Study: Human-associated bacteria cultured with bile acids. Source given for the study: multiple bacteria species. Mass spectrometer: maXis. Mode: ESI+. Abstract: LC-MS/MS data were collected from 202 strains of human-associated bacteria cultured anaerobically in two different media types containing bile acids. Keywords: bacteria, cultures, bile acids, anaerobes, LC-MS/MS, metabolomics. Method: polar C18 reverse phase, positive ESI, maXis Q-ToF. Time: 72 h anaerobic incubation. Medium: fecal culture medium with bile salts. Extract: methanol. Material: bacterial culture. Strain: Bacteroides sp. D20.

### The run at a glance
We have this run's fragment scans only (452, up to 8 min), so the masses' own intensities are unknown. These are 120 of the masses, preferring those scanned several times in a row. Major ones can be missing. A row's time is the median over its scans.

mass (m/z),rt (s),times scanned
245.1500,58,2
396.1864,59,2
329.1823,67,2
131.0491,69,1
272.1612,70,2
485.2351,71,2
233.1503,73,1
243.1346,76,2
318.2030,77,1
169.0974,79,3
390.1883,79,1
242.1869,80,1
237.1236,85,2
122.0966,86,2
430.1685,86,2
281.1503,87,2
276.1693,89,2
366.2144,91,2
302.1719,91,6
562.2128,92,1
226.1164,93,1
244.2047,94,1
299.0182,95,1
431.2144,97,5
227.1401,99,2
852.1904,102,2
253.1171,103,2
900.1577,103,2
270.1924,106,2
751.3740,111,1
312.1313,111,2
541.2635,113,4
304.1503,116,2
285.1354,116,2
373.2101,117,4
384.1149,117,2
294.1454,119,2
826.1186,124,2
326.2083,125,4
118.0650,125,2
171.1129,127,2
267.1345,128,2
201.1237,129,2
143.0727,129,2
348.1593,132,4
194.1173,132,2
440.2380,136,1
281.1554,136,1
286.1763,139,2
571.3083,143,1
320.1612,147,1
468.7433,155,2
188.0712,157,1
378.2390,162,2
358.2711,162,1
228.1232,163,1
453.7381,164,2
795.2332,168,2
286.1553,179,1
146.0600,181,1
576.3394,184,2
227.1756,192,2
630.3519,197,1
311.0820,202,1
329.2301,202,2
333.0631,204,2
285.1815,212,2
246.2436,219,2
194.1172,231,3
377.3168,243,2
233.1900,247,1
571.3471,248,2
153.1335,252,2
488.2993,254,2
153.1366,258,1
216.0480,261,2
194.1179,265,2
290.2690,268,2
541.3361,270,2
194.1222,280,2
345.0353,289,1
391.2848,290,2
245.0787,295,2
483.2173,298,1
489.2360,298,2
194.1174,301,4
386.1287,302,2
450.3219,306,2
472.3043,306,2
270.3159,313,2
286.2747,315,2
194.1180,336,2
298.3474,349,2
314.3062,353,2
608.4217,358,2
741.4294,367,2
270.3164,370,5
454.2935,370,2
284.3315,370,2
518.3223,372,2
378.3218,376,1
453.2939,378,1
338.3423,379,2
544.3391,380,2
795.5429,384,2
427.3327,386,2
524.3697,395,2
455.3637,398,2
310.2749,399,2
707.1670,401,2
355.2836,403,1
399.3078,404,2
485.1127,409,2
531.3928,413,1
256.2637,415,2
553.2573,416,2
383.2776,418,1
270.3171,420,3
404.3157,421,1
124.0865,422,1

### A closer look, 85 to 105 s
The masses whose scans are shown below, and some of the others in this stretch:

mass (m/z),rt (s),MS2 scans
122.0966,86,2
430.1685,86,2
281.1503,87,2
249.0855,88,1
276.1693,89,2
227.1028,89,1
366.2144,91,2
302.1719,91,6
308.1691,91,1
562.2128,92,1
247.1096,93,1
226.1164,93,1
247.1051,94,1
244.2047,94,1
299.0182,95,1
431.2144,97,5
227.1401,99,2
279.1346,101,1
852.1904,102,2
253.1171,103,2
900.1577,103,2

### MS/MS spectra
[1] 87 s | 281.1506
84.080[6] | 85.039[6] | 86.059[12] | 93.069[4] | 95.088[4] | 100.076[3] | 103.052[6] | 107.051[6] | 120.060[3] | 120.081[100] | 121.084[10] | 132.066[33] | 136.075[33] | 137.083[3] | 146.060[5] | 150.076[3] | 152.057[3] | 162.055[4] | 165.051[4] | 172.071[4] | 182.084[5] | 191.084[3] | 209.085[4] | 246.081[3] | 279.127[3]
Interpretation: Ion formula probably C14H21N2O4+. Confidence 0.55.
Peaks:
84.080: C5H10N+ (loss of C9H11NO4)
85.039: C3H5N2O+ (loss of C11H16O3)
86.059: C4H8NO+ (loss of C10H13NO3)
93.069: C7H9+ (loss of C7H12N2O4)
120.081: C8H10N+ (loss of C6H11NO4)
132.066: C5H10NO3+ (loss of C9H11NO)
136.075: C8H10NO+ (loss of C6H11NO3)
146.060: C9H8NO+ (loss of C5H13NO3)

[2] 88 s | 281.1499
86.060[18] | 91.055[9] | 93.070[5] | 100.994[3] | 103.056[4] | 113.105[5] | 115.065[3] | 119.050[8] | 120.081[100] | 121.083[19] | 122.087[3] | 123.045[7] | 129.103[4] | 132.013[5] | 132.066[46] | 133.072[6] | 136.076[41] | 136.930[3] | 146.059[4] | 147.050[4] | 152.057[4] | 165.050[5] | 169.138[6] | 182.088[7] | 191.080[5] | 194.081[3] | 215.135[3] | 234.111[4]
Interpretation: C14H21N2O4+; most likely C14H20N2O4 as [M+H]+. No structure assigned. Confidence 0.80.
Peaks:
86.060: C4H8NO+ (loss of C10H13NO3)
91.055: C7H7+ (loss of C7H14N2O4)
93.070: C7H9+ (loss of C7H12N2O4)
119.050: C8H7O+ (loss of C6H14N2O3)
120.081: C8H10N+ (loss of C6H11NO4)
123.045: C7H7O2+ (loss of C7H14N2O2)
129.103: C6H13N2O+ (loss of C8H8O3)
132.066: C5H10NO3+ (loss of C9H11NO)
136.076: C8H10NO+ (loss of C6H11NO3)
146.059: C9H8NO+ (loss of C5H13NO3)
191.080: C10H11N2O2+ (loss of C4H10O2)

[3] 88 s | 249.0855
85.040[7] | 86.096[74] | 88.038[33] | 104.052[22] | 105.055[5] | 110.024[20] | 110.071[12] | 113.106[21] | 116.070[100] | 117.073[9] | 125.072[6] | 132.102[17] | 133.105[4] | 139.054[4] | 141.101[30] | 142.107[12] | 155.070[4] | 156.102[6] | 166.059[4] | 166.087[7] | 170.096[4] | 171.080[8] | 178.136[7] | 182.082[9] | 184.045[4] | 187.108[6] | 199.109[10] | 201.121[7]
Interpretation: Ion formula probably C10H14N2NaO4+. This scan alone may not settle the call. Confidence 0.71.
Peaks:
85.040: C3H5N2O+ (loss of C7H9NaO3)
86.096: C5H12N+ (loss of C5H2NNaO4)
88.038: C3H6NO2+ (loss of C7H8NNaO2)
110.024: C5H4NO2+ (loss of C5H10NNaO2)
113.106: C6H13N2+ (loss of C4HNaO4)
116.070: C5H10NO2+ (loss of C5H4NNaO2)
125.072: C6H9N2O+ (loss of C4H5NaO3)
141.101: C7H13N2O+ (loss of C3HNaO3)
156.102: C8H14NO2+ (loss of C2NNaO2)
182.082: C9H12NO3+ (loss of CH2NNaO)
Structure candidates for C10H14N2O4 [M+Na]+, most likely first:
Carbidopa, CC(Cc1ccc(O)c(O)c1)(NN)C(=O)O, p=0.24
Porphobilinogen, NCc1[nH]cc(CCC(=O)O)c1CC(=O)O, p=0.07
none of these, p=0.69

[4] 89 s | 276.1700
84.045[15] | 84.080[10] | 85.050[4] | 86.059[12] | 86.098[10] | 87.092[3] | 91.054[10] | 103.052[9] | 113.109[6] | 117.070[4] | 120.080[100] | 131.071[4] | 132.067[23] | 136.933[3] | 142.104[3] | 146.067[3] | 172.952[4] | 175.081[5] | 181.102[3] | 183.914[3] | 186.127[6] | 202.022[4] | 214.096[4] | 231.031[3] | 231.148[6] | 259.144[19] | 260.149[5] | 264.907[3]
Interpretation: Ion formula probably C15H22N3O2+. Confidence 0.57.
Peaks:
84.045: C4H6NO+ (loss of C11H16N2O)
84.080: C5H10N+ (loss of C10H12N2O2)
91.054: C7H7+ (loss of C8H15N3O2)
120.080: C8H10N+ (loss of C7H12N2O2)
132.067: C8H8N2+•
186.127: C13H16N+ (loss of C2H6N2O2)
214.096: C12H12N3O+
231.148: C14H19N2O+ (loss of CH3NO)
259.144: C15H19N2O2+ (loss of NH3)

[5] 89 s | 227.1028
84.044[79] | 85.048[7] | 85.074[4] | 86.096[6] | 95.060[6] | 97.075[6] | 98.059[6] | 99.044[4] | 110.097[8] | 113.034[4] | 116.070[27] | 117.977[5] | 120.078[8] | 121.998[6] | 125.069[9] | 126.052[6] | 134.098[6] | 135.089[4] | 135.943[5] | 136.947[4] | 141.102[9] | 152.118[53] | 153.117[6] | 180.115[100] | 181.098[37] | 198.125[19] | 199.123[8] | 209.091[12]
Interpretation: C10H15N2O4+; most likely C10H14N2O4 as [M+H]+. No structure assigned. Much of the strong signal is not assigned to this ion.

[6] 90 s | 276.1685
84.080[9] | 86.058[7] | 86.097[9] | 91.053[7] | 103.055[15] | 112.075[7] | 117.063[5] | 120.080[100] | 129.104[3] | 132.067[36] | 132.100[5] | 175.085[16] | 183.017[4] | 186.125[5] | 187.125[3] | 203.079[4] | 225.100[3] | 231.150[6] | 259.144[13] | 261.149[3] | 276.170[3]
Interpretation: C15H22N3O2+; most likely C15H21N3O2 as [M+H]+. No structure assigned. This scan alone may not settle the call. Confidence 0.77.
Peaks:
84.080: C5H10N+ (loss of C10H12N2O2)
86.097: C5H12N+ (loss of C10H10N2O2)
91.053: C7H7+ (loss of C8H15N3O2)
103.055: C8H7+ (loss of C7H15N3O2)
112.075: C6H10NO+ (loss of C9H12N2O)
120.080: C8H10N+ (loss of C7H12N2O2)
175.085: C10H11N2O+ (loss of C5H11NO)
186.125: C8H16N3O2+ (loss of C7H6)
231.150: C14H19N2O+ (loss of CH3NO)
259.144: C15H19N2O2+ (loss of NH3)
276.170: precursor

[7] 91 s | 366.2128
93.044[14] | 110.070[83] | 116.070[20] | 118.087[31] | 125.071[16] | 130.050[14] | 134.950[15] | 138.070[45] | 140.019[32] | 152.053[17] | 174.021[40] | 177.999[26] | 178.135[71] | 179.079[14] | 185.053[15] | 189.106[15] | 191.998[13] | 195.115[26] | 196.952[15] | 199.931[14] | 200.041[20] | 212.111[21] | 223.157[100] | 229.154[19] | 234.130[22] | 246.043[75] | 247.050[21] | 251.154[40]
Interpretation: Ion formula probably C17H28N5O4+. Confidence 0.56.
Peaks:
93.044: C5H5N2+
116.070: C5H10NO2+
118.087: C5H12NO2+
125.071: C6H9N2O+
130.050: C5H8NO3+
178.135: C12H18O+•
179.079: C7H9N5O+•
185.053: C5H7N5O3+•
200.041: C5H6N5O4+ (loss of C12H22)
229.154: C11H21N2O3+ (loss of C6H7N3O)
Structure candidates for C17H27N5O4 [M+H]+, most likely first:
CCC(C)C(NC(=O)C(N)Cc1cnc[nH]1)C(=O)N1CCCC1C(=O)O, p=0.20
CC(C)CC(NC(=O)C(N)Cc1cnc[nH]1)C(=O)N1CCCC1C(=O)O, p=0.12
CCC(C)C(N)C(=O)NC(Cc1cnc[nH]1)C(=O)N1CCCC1C(=O)O, p=0.11
CC(C)CC(N)C(=O)NC(Cc1cnc[nH]1)C(=O)N1CCCC1C(=O)O, p=0.04
none of these, p=0.53

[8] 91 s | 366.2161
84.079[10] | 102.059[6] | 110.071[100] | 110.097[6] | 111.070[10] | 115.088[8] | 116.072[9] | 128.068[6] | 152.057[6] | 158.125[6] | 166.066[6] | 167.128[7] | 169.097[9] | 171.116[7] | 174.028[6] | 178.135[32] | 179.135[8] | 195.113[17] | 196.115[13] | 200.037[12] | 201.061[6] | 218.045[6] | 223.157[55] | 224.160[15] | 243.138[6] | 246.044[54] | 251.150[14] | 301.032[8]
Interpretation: C17H28N5O4+; most likely C17H27N5O4 as [M+H]+. No structure assigned. This scan alone may not settle the call. Confidence 0.85.
Peaks:
110.071: C5H8N3+
110.097: C7H12N+
152.057: C5H6N5O+
166.066: C12H8N+
167.128: C8H15N4+ (loss of C9H13NO4)
169.097: C8H13N2O2+ (loss of C9H15N3O2)
171.116: C13H15+ (loss of C4H13N5O4)
195.113: C10H15N2O2+ (loss of C7H13N3O2)
201.061: C6H9N4O4+ (loss of C11H19N)
251.150: C12H19N4O2+ (loss of C5H9NO2)
Structure candidates for C17H27N5O4 [M+H]+, most likely first:
CCC(C)C(NC(=O)C(N)Cc1cnc[nH]1)C(=O)N1CCCC1C(=O)O, p=0.09
CC(C)CC(NC(=O)C(N)Cc1cnc[nH]1)C(=O)N1CCCC1C(=O)O, p=0.05
none of these, p=0.86

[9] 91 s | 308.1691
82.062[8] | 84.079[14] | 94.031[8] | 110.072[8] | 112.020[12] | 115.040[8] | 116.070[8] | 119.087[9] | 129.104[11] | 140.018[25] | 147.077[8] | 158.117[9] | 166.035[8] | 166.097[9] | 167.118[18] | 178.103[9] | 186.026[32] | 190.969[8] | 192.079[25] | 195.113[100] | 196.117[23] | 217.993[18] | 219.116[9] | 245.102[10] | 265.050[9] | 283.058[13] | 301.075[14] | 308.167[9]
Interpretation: Ion formula probably C13H26NO7+. The call may need more than this one scan. Much of the strong signal is not assigned to this ion.

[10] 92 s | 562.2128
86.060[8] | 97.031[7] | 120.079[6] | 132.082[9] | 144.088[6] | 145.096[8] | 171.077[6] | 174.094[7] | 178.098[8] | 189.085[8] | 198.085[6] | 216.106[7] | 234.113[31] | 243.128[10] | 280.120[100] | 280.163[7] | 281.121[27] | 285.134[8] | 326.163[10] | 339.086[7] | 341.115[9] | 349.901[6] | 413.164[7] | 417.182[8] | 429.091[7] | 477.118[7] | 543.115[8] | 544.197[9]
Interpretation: Ion formula probably C24H36NO14+. This scan alone may not settle the call.

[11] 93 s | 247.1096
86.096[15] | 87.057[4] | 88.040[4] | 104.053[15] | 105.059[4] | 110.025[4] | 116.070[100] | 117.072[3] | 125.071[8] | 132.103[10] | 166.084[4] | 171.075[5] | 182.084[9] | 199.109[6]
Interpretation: [M+H]+ of C10H18N2O3S; a weak lead is Methionylproline, CSCCC(N)C(=O)N1CCCC1C(=O)O or something close to it. This scan alone may not settle the call. Confidence 0.67.
Peaks:
86.096: C5H12N+ (loss of C5H7NO3S)
104.053: C4H10NS+ (loss of C6H9NO3)
116.070: C5H10NO2+ (loss of C5H9NOS)
125.071: C6H9N2O+ (loss of C4H10O2S)
132.103: C6H14NO2+ (loss of C4H5NOS)
171.075: C7H11N2O3+ (loss of C3H8S)
182.084: C6H16NO3S+ (loss of C4H3N)
199.109: C9H15N2O3+ (loss of CH4S)

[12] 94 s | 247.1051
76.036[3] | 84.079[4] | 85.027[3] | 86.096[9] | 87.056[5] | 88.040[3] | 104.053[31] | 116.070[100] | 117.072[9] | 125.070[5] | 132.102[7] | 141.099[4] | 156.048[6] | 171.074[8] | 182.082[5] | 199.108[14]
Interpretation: Fragments with one fitting formula: 132.102 C6H14NO2+, 116.070 C5H10NO2+, 87.056 C3H7N2O+, 86.096 C5H12N+.

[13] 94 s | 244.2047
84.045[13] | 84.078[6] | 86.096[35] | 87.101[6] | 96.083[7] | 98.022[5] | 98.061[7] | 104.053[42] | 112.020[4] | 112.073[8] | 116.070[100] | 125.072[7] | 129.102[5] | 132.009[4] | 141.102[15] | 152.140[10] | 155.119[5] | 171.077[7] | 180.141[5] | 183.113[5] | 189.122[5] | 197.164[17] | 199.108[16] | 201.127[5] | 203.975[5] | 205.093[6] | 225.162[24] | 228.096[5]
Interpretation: Fragments with one fitting formula: 98.061 C5H8NO+, 86.096 C5H12N+, 84.045 C4H6NO+. Often a marker: 86.096 (leucine or isoleucine immonium); isomers are possible.

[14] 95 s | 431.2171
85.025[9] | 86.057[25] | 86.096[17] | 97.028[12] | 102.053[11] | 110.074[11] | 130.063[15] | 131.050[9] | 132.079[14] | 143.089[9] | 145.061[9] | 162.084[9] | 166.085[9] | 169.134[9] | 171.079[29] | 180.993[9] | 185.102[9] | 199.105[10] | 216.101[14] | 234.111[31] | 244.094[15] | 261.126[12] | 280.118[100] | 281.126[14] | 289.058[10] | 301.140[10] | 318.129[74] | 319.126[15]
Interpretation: Fragments with one fitting formula: 86.096 C5H12N+. Often a marker: 86.096 (leucine or isoleucine immonium); isomers are possible.

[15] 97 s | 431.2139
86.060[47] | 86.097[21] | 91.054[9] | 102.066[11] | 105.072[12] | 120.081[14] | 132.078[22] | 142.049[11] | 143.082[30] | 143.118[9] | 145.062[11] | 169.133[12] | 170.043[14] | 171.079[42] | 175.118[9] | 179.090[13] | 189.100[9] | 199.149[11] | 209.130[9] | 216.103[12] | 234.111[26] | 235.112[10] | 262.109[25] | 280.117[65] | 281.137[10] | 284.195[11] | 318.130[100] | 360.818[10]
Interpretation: C18H31N4O8+; most likely C18H30N4O8 as [M+H]+. No structure assigned. This scan alone may not settle the call. Confidence 0.93.
Peaks:
86.060: C4H8NO+
86.097: C5H12N+
91.054: C7H7+
102.066: C3H8N3O+
120.081: C8H10N+
143.082: C6H11N2O2+
143.118: C7H15N2O+
169.133: C9H17N2O+
171.079: C12H11O+
175.118: C6H15N4O2+
199.149: C15H19+
216.103: C13H14NO2+
234.111: C13H16NO3+ (loss of C5H15N3O5)
280.117: C14H18NO5+ (loss of C4H13N3O3)
281.137: C15H21O5+ (loss of C3H10N4O3)
284.195: C14H26N3O3+ (loss of C4H5NO5)
318.130: C12H20N3O7+ (loss of C6H11NO)
Structure candidates for C18H30N4O8 [M+H]+, most likely first:
CCC(C)C(N)C(=O)N1CC(O)CC1C(=O)NCC(=O)NC(CCC(=O)O)C(=O)O (in silico), p=0.14
CC(C)CC(N)C(=O)N1CC(O)CC1C(=O)NCC(=O)NC(CCC(=O)O)C(=O)O (in silico), p=0.03
none of these, p=0.83

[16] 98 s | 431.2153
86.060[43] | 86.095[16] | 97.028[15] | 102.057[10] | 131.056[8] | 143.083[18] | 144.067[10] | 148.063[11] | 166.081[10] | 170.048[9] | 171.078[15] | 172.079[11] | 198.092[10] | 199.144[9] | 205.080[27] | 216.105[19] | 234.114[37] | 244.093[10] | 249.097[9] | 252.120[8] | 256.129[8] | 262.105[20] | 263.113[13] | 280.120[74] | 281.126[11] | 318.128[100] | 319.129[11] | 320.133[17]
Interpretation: Fragments with one fitting formula: 86.060 C4H8NO+.

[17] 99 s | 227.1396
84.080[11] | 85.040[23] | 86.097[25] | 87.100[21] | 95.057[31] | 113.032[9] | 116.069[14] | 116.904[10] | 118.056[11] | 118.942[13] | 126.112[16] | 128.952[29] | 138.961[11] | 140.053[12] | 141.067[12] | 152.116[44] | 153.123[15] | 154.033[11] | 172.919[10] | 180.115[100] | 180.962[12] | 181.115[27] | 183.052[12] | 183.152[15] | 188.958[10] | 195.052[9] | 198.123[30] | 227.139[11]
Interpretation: Ion formula probably C11H19N2O3+. The call may need more than this one scan.

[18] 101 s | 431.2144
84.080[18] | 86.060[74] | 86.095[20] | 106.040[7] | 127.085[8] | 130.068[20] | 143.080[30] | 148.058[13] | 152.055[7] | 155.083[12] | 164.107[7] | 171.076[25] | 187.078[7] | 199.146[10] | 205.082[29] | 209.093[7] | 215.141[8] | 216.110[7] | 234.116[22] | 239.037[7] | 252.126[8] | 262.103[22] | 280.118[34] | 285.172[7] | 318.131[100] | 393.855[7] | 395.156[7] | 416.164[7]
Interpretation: C18H31N4O8+; most likely C18H30N4O8 as [M+H]+. No structure assigned. This scan alone may not settle the call. Confidence 0.71.
Peaks:
84.080: C5H10N+
86.060: C4H8NO+
106.040: C5H4N3+
152.055: C4H10NO5+
155.083: C7H11N2O2+
164.107: C10H14NO+
171.076: C7H11N2O3+
205.082: C7H13N2O5+
209.093: C10H13N2O3+
234.116: C16H14N2+•
262.103: C9H16N3O6+ (loss of C9H15NO2)
280.118: C14H18NO5+ (loss of C4H13N3O3)
285.172: C16H21N4O+
Structure candidates for C18H30N4O8 [M+H]+, most likely first:
CCC(C)C(N)C(=O)N1CC(O)CC1C(=O)NCC(=O)NC(CCC(=O)O)C(=O)O (in silico), p=0.11
CC(C)CC(N)C(=O)N1CC(O)CC1C(=O)NCC(=O)NC(CCC(=O)O)C(=O)O (in silico), p=0.03
none of these, p=0.86

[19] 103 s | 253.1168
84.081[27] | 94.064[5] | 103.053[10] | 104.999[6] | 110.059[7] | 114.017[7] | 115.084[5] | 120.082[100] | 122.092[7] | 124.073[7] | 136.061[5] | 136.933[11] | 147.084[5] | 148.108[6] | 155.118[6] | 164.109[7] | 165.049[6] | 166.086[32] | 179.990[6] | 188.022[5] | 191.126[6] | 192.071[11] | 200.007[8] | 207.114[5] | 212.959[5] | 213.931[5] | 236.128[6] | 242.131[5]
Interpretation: C12H17N2O4+; most likely C12H16N2O4 as [M+H]+. No structure assigned. This scan alone may not settle the call. Confidence 0.83.
Peaks:
84.081: C5H10N+ (loss of C7H7NO4)
94.064: C6H8N+ (loss of C6H9NO4)
110.059: C6H8NO+ (loss of C6H9NO3)
120.082: C8H10N+ (loss of C4H7NO4)
136.061: C4H10NO4+ (loss of C8H7N)
155.118: C8H15N2O+ (loss of C4H2O3)
166.086: C9H12NO2+ (loss of C3H5NO2)
207.114: C11H15N2O2+ (loss of CH2O2)

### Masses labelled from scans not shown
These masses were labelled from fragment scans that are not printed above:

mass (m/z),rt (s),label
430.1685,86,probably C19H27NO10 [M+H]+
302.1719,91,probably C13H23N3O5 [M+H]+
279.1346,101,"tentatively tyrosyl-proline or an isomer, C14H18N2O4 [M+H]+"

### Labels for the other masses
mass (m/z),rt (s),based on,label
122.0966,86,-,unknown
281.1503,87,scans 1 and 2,probably C14H20N2O4 [M+H]+
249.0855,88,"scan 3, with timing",probably [M+Na]+ of the molecule that gives 227.1028 (C10H14N2O4)
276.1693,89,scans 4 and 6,probably C15H21N3O2 [M+H]+
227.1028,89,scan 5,probably C10H14N2O4 [M+H]+ (the spectrum may be mixed)
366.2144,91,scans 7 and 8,probably C17H27N5O4 [M+H]+
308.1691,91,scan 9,tentatively C13H26NO7+ (the spectrum may be mixed)
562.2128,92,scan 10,tentatively C24H36NO14+
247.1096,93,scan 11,"tentatively Methionylproline or an isomer, C10H18N2O3S [M+H]+"
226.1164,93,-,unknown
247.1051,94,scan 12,unknown
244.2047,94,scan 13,unknown
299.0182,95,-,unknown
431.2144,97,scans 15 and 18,probably C18H30N4O8 [M+H]+
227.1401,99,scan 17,tentatively C11H19N2O3+
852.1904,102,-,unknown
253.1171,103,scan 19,probably C12H16N2O4 [M+H]+
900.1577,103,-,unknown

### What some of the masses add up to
- At 89 s, 2 masses probably come from one molecule, C10H14N2O4: 227.1028 [M+H]+ and 249.0855 [M+Na]+.